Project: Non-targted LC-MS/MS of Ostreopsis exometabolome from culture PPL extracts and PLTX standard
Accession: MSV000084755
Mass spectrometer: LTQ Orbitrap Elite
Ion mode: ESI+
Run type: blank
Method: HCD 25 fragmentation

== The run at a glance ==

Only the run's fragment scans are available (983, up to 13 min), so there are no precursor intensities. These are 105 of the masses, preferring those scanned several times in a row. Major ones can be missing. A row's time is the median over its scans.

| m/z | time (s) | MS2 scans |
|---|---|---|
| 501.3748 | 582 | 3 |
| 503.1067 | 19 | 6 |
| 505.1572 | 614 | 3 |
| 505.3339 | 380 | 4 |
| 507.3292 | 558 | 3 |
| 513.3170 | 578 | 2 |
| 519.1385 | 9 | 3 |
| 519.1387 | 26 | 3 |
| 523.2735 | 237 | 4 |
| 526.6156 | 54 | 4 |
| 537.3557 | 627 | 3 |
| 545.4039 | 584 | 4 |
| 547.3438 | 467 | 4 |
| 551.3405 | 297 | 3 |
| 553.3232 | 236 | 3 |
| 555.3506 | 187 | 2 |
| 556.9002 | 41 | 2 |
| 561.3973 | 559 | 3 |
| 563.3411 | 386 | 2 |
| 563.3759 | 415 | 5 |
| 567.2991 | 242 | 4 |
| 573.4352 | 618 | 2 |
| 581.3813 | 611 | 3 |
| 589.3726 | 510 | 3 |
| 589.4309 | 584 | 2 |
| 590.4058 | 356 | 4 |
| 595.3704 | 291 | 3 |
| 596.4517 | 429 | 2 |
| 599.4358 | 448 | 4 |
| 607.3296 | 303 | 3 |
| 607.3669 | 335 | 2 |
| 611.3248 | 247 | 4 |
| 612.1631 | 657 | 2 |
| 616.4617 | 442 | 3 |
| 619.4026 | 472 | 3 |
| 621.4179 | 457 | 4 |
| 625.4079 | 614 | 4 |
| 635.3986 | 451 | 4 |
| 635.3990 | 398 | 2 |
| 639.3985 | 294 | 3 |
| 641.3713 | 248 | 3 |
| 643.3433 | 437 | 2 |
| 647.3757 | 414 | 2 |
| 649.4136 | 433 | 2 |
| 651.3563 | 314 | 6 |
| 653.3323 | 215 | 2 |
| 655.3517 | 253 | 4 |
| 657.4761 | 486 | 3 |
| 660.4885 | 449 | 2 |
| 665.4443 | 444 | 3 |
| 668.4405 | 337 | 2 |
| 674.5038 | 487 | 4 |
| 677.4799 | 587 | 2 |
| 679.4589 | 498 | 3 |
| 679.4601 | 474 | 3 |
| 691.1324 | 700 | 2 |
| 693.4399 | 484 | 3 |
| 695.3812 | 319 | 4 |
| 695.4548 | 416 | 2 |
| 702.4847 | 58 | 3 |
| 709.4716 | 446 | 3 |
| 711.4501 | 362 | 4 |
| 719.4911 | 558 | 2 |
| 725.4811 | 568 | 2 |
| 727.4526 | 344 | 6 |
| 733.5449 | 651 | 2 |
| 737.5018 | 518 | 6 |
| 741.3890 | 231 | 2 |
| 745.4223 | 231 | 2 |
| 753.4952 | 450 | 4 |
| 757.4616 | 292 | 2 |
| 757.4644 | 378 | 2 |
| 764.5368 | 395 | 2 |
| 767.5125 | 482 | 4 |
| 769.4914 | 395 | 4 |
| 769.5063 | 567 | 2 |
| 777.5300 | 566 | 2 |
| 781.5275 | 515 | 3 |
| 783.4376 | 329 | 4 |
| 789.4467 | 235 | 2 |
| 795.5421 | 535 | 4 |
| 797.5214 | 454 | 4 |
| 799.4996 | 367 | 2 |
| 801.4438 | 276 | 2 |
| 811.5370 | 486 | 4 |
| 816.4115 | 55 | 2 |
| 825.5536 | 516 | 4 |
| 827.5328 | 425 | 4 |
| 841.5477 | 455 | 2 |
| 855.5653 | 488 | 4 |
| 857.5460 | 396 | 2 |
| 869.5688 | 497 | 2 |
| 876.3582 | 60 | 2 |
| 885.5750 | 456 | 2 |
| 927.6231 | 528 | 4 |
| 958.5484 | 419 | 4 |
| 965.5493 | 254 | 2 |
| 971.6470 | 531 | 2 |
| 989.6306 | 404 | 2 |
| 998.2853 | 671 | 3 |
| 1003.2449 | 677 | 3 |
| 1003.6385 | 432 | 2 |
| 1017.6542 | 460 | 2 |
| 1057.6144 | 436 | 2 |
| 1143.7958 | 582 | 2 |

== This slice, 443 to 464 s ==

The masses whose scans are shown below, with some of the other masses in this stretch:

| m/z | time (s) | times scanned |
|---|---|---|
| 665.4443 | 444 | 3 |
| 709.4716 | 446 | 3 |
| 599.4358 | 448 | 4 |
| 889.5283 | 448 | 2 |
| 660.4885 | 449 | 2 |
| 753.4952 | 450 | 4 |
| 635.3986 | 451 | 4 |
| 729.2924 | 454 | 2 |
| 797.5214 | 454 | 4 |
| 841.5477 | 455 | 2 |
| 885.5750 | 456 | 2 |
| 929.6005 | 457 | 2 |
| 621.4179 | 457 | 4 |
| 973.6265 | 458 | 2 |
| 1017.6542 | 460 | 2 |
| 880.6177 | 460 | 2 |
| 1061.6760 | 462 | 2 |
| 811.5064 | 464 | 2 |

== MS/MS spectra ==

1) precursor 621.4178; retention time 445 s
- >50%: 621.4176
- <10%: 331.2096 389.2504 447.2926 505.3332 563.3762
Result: Likely PPG (10), CC(O)COC(C)COC(C)COC(C)COC(C)COC(C)COC(C)COC(C)COC(C)COC(C)CO (C30H62O11, [M+Na]+). Estimated probability 0.72.
Peaks:
  m/z 389.2504 C18H38NaO7+
  m/z 447.2926 C21H44NaO8+
  m/z 505.3332 C24H50NaO9+
  m/z 621.4176 C30H62NaO11+ precursor
Structure candidates for C30H62O11 [M+Na]+, most likely first:
  PPG (10), CC(O)COC(C)COC(C)COC(C)COC(C)COC(C)COC(C)COC(C)COC(C)COC(C)CO: 72%
  CC(O)COC(C)COC(C)COC(C)COC(C)COCC(C)OCC(C)OCC(C)OCC(C)OCC(C)O: 5%
  none of these: 23%

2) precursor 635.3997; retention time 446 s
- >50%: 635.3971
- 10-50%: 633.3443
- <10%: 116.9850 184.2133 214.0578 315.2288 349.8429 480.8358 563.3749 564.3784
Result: Ion formula probably C30H60NaO12+. Another ion of the same compound would help confirm this.

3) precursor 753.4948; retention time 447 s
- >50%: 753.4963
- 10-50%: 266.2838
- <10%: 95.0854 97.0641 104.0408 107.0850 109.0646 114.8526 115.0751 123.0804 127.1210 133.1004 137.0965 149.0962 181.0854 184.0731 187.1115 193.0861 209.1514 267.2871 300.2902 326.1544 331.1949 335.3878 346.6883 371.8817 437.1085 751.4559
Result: Ion formula probably C44H70N2O6P+. This scan alone may not settle the call. Estimated probability 0.85.
Peaks:
  m/z 123.0804 C8H11O+
  m/z 184.0731 C5H15NO4P+
  m/z 266.2838 C18H36N+
  m/z 753.4963 C44H70N2O6P+ precursor

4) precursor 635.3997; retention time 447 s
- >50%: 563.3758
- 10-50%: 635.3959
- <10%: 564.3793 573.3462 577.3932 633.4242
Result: Ion formula probably C30H60NaO12+. Another ion of the same compound would help confirm this. Estimated probability 0.71.

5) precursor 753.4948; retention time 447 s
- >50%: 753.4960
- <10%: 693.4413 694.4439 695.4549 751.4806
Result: Ion formula probably C44H70N2O6P+. This scan alone may not settle the call. Estimated probability 0.86.
Peaks:
  m/z 693.4413 C41H62N2O5P+
  m/z 694.4439 C41H63N2O5P+•
  m/z 695.4549 C41H64N2O5P+
  m/z 753.4960 C44H70N2O6P+ precursor

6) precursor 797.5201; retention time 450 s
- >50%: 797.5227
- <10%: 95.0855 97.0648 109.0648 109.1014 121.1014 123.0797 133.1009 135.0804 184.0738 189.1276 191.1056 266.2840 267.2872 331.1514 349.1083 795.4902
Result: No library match. No confident formula. Small ions: 135.0804 C9H11O+, 133.1009 C10H13+, 121.1014 C9H13+, 109.1014 C8H13+, 109.0648 C7H9O+, 97.0648 C6H9O+, 95.0855 C7H11+.

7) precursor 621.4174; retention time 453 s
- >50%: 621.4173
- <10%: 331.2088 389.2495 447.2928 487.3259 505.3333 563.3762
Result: Likely PPG (10), CC(O)COC(C)COC(C)COC(C)COC(C)COC(C)COC(C)COC(C)COC(C)COC(C)CO (C30H62O11, [M+Na]+). Estimated probability 0.73.
Peaks:
  m/z 331.2088 C15H32NaO6+
  m/z 389.2495 C18H38NaO7+
  m/z 447.2928 C21H44NaO8+
  m/z 505.3333 C24H50NaO9+
  m/z 621.4173 C30H62NaO11+ precursor
Structure candidates for C30H62O11 [M+Na]+, most likely first:
  PPG (10), CC(O)COC(C)COC(C)COC(C)COC(C)COC(C)COC(C)COC(C)COC(C)COC(C)CO: 73%
  CC(O)COC(C)COC(C)COC(C)COC(C)COCC(C)OCC(C)OCC(C)OCC(C)OCC(C)O: 5%
  none of these: 22%

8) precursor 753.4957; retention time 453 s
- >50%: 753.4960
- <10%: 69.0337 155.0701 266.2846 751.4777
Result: Ion formula probably C44H70N2O6P+. Estimated probability 0.89.
Peaks:
  m/z 69.0337 C4H5O+
  m/z 155.0701 C8H11O3+
  m/z 266.2846 C18H36N+
  m/z 753.4960 C44H70N2O6P+ precursor

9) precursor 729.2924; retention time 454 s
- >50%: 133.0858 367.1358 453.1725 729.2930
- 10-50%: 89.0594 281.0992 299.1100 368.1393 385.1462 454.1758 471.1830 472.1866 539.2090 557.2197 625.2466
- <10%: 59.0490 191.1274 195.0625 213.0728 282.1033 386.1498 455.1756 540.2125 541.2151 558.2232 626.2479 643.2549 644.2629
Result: Ion C32H50NaO17+, likely [M+Na]+ of C32H50O17; structure open. Estimated probability 0.94. Likely class: Carboxylic acids and derivatives.
Peaks:
  m/z 89.0594 C4H9O2+
  m/z 133.0858 C6H13O3+
  m/z 191.1274 C9H19O4+
  m/z 195.0625 C8H12NaO4+
  m/z 213.0728 C8H14NaO5+
  m/z 281.0992 C12H18NaO6+
  m/z 299.1100 C12H20NaO7+
  m/z 367.1358 C16H24NaO8+
  m/z 385.1462 C16H26NaO9+
  m/z 643.2549 C28H44NaO15+
  m/z 729.2930 C32H50NaO17+ precursor
Structure candidates for C32H50O17 [M+Na]+, most likely first:
  CC(O)CC(=O)OC(C)CC(=O)OC(C)CC(=O)OC(C)CC(=O)OC(C)CC(=O)OC(C)CC(=O)OC(C)CC(=O)OC(C)CC(=O)O (in silico): 23%
  none of these: 77%

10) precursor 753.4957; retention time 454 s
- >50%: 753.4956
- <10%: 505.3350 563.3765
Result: Ion formula probably C44H70N2O6P+. This scan alone may not settle the call. Estimated probability 0.87.

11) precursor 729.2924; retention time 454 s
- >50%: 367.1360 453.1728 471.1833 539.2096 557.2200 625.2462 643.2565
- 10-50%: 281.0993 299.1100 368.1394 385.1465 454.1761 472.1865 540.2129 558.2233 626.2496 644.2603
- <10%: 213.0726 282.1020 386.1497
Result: Ion C32H50NaO17+, likely [M+Na]+ of C32H50O17; structure open. Estimated probability 0.92. Likely class: Carboxylic acids and derivatives.
Peaks:
  m/z 281.0993 C12H18NaO6+
  m/z 299.1100 C12H20NaO7+
  m/z 367.1360 C16H24NaO8+
  m/z 385.1465 C16H26NaO9+
Structure candidates for C32H50O17 [M+Na]+, most likely first:
  CC(O)CC(=O)OC(C)CC(=O)OC(C)CC(=O)OC(C)CC(=O)OC(C)CC(=O)OC(C)CC(=O)OC(C)CC(=O)OC(C)CC(=O)O (in silico): 23%
  none of these: 77%

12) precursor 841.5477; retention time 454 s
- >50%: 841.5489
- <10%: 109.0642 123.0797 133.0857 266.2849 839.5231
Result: Ion formula probably C40H82NaO16+. Another ion of the same compound would help confirm this.

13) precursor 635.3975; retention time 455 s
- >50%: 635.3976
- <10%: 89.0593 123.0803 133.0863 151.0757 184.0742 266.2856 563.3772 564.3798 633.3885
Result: Ion C30H60NaO12+, likely [M+Na]+ of C30H60O12; structure open. Another ion of the same compound would help confirm this. Estimated probability 0.86.
Peaks:
  m/z 89.0593 C4H9O2+
  m/z 123.0803 C8H11O+
  m/z 133.0863 C6H13O3+
  m/z 151.0757 C9H11O2+
  m/z 635.3976 C30H60NaO12+ precursor

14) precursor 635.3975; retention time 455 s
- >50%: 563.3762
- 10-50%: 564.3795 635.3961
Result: Ion C30H60NaO12+, likely [M+Na]+ of C30H60O12; structure open. Another ion of the same compound would help confirm this. Estimated probability 0.85.

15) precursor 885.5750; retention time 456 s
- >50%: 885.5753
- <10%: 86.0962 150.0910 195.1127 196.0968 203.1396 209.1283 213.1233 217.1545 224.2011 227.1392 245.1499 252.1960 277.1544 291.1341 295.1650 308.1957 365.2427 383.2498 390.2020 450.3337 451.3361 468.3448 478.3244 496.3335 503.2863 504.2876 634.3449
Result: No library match. No confident formula. Small ions: 150.0910 C9H12NO+, 86.0962 C5H12N+.

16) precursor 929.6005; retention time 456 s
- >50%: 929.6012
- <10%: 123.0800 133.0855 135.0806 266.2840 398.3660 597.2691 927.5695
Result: Ion formula probably C44H90NaO18+. Another ion of the same compound would help confirm this.

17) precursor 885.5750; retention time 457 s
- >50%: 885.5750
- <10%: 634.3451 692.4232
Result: Ion formula C42H86NaO17+; adduct and structure open. Another ion of the same compound would help confirm this.

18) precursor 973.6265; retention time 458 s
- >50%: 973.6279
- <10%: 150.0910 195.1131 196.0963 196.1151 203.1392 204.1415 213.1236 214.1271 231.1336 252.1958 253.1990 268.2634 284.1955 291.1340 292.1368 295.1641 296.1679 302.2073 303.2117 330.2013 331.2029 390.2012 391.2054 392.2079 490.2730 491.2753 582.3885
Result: Ion formula probably C46H94NaO19+. Another ion of the same compound would help confirm this.

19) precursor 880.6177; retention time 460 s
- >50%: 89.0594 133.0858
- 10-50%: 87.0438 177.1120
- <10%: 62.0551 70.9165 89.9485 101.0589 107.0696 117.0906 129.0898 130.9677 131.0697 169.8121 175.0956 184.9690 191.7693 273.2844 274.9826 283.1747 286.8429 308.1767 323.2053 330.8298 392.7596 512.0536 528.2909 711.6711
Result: Ion C42H90NO17+, likely [M+NH4]+ of C42H86O17; structure open. Estimated probability 0.90. Likely class: Organooxygen compounds.
Peaks:
  m/z 87.0438 C4H7O2+
  m/z 89.0594 C4H9O2+
  m/z 107.0696 C4H11O3+
  m/z 117.0906 C6H13O2+
  m/z 131.0697 C6H11O3+
  m/z 133.0858 C6H13O3+
  m/z 175.0956 C8H15O4+
  m/z 177.1120 C8H17O4+
  m/z 283.1747 C12H27O7+

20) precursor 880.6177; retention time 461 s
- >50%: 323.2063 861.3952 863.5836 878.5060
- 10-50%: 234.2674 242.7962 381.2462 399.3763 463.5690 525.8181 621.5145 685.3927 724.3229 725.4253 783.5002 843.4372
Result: Ion formula C42H90NO17+; adduct and structure open. This scan alone may not settle the call. Much of the strong signal is not assigned to this ion.

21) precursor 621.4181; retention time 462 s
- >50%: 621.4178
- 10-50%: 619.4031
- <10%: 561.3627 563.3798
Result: Ion formula probably C30H62NaO11+. This scan alone may not settle the call.

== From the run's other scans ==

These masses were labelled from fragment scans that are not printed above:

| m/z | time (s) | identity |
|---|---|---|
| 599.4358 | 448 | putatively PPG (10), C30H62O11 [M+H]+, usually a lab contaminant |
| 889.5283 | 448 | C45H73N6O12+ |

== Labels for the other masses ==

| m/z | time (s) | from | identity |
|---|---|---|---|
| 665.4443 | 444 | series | likely an ethoxylated polymer, one of a series with steps of C2H4O |
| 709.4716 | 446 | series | likely an ethoxylated polymer, one of a series with steps of C2H4O |
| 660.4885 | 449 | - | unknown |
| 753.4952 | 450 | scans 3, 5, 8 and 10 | tentatively C44H70N2O6P+ |
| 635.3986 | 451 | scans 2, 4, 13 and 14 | probably C30H60O12 [M+Na]+ |
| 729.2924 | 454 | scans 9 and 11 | probably C32H50O17 [M+Na]+ |
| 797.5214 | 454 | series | likely an ethoxylated polymer, one of a series with steps of C2H4O |
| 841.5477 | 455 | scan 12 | tentatively C40H82NaO16+, in a PEG-type series, so probably a contaminant |
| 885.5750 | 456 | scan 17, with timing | probably [M+Na]+ of the molecule that gives 880.6177 (C42H86O17) |
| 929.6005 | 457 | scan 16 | tentatively C44H90NaO18+, in a PEG-type series, so probably a contaminant |
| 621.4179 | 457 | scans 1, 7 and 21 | likely PPG (10), C30H62O11 [M+Na]+, usually a lab contaminant |
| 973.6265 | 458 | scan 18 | tentatively C46H94NaO19+, in a PEG-type series, so probably a contaminant |
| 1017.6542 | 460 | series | likely an ethoxylated polymer, one of a series with steps of C2H4O |
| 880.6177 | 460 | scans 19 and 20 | probably C42H86O17 [M+NH4]+ |
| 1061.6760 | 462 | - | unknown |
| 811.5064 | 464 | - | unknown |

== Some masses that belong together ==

- At 460 s, 2 masses probably come from one molecule, C42H86O17: 880.6177 [M+NH4]+ and 885.5750 [M+Na]+.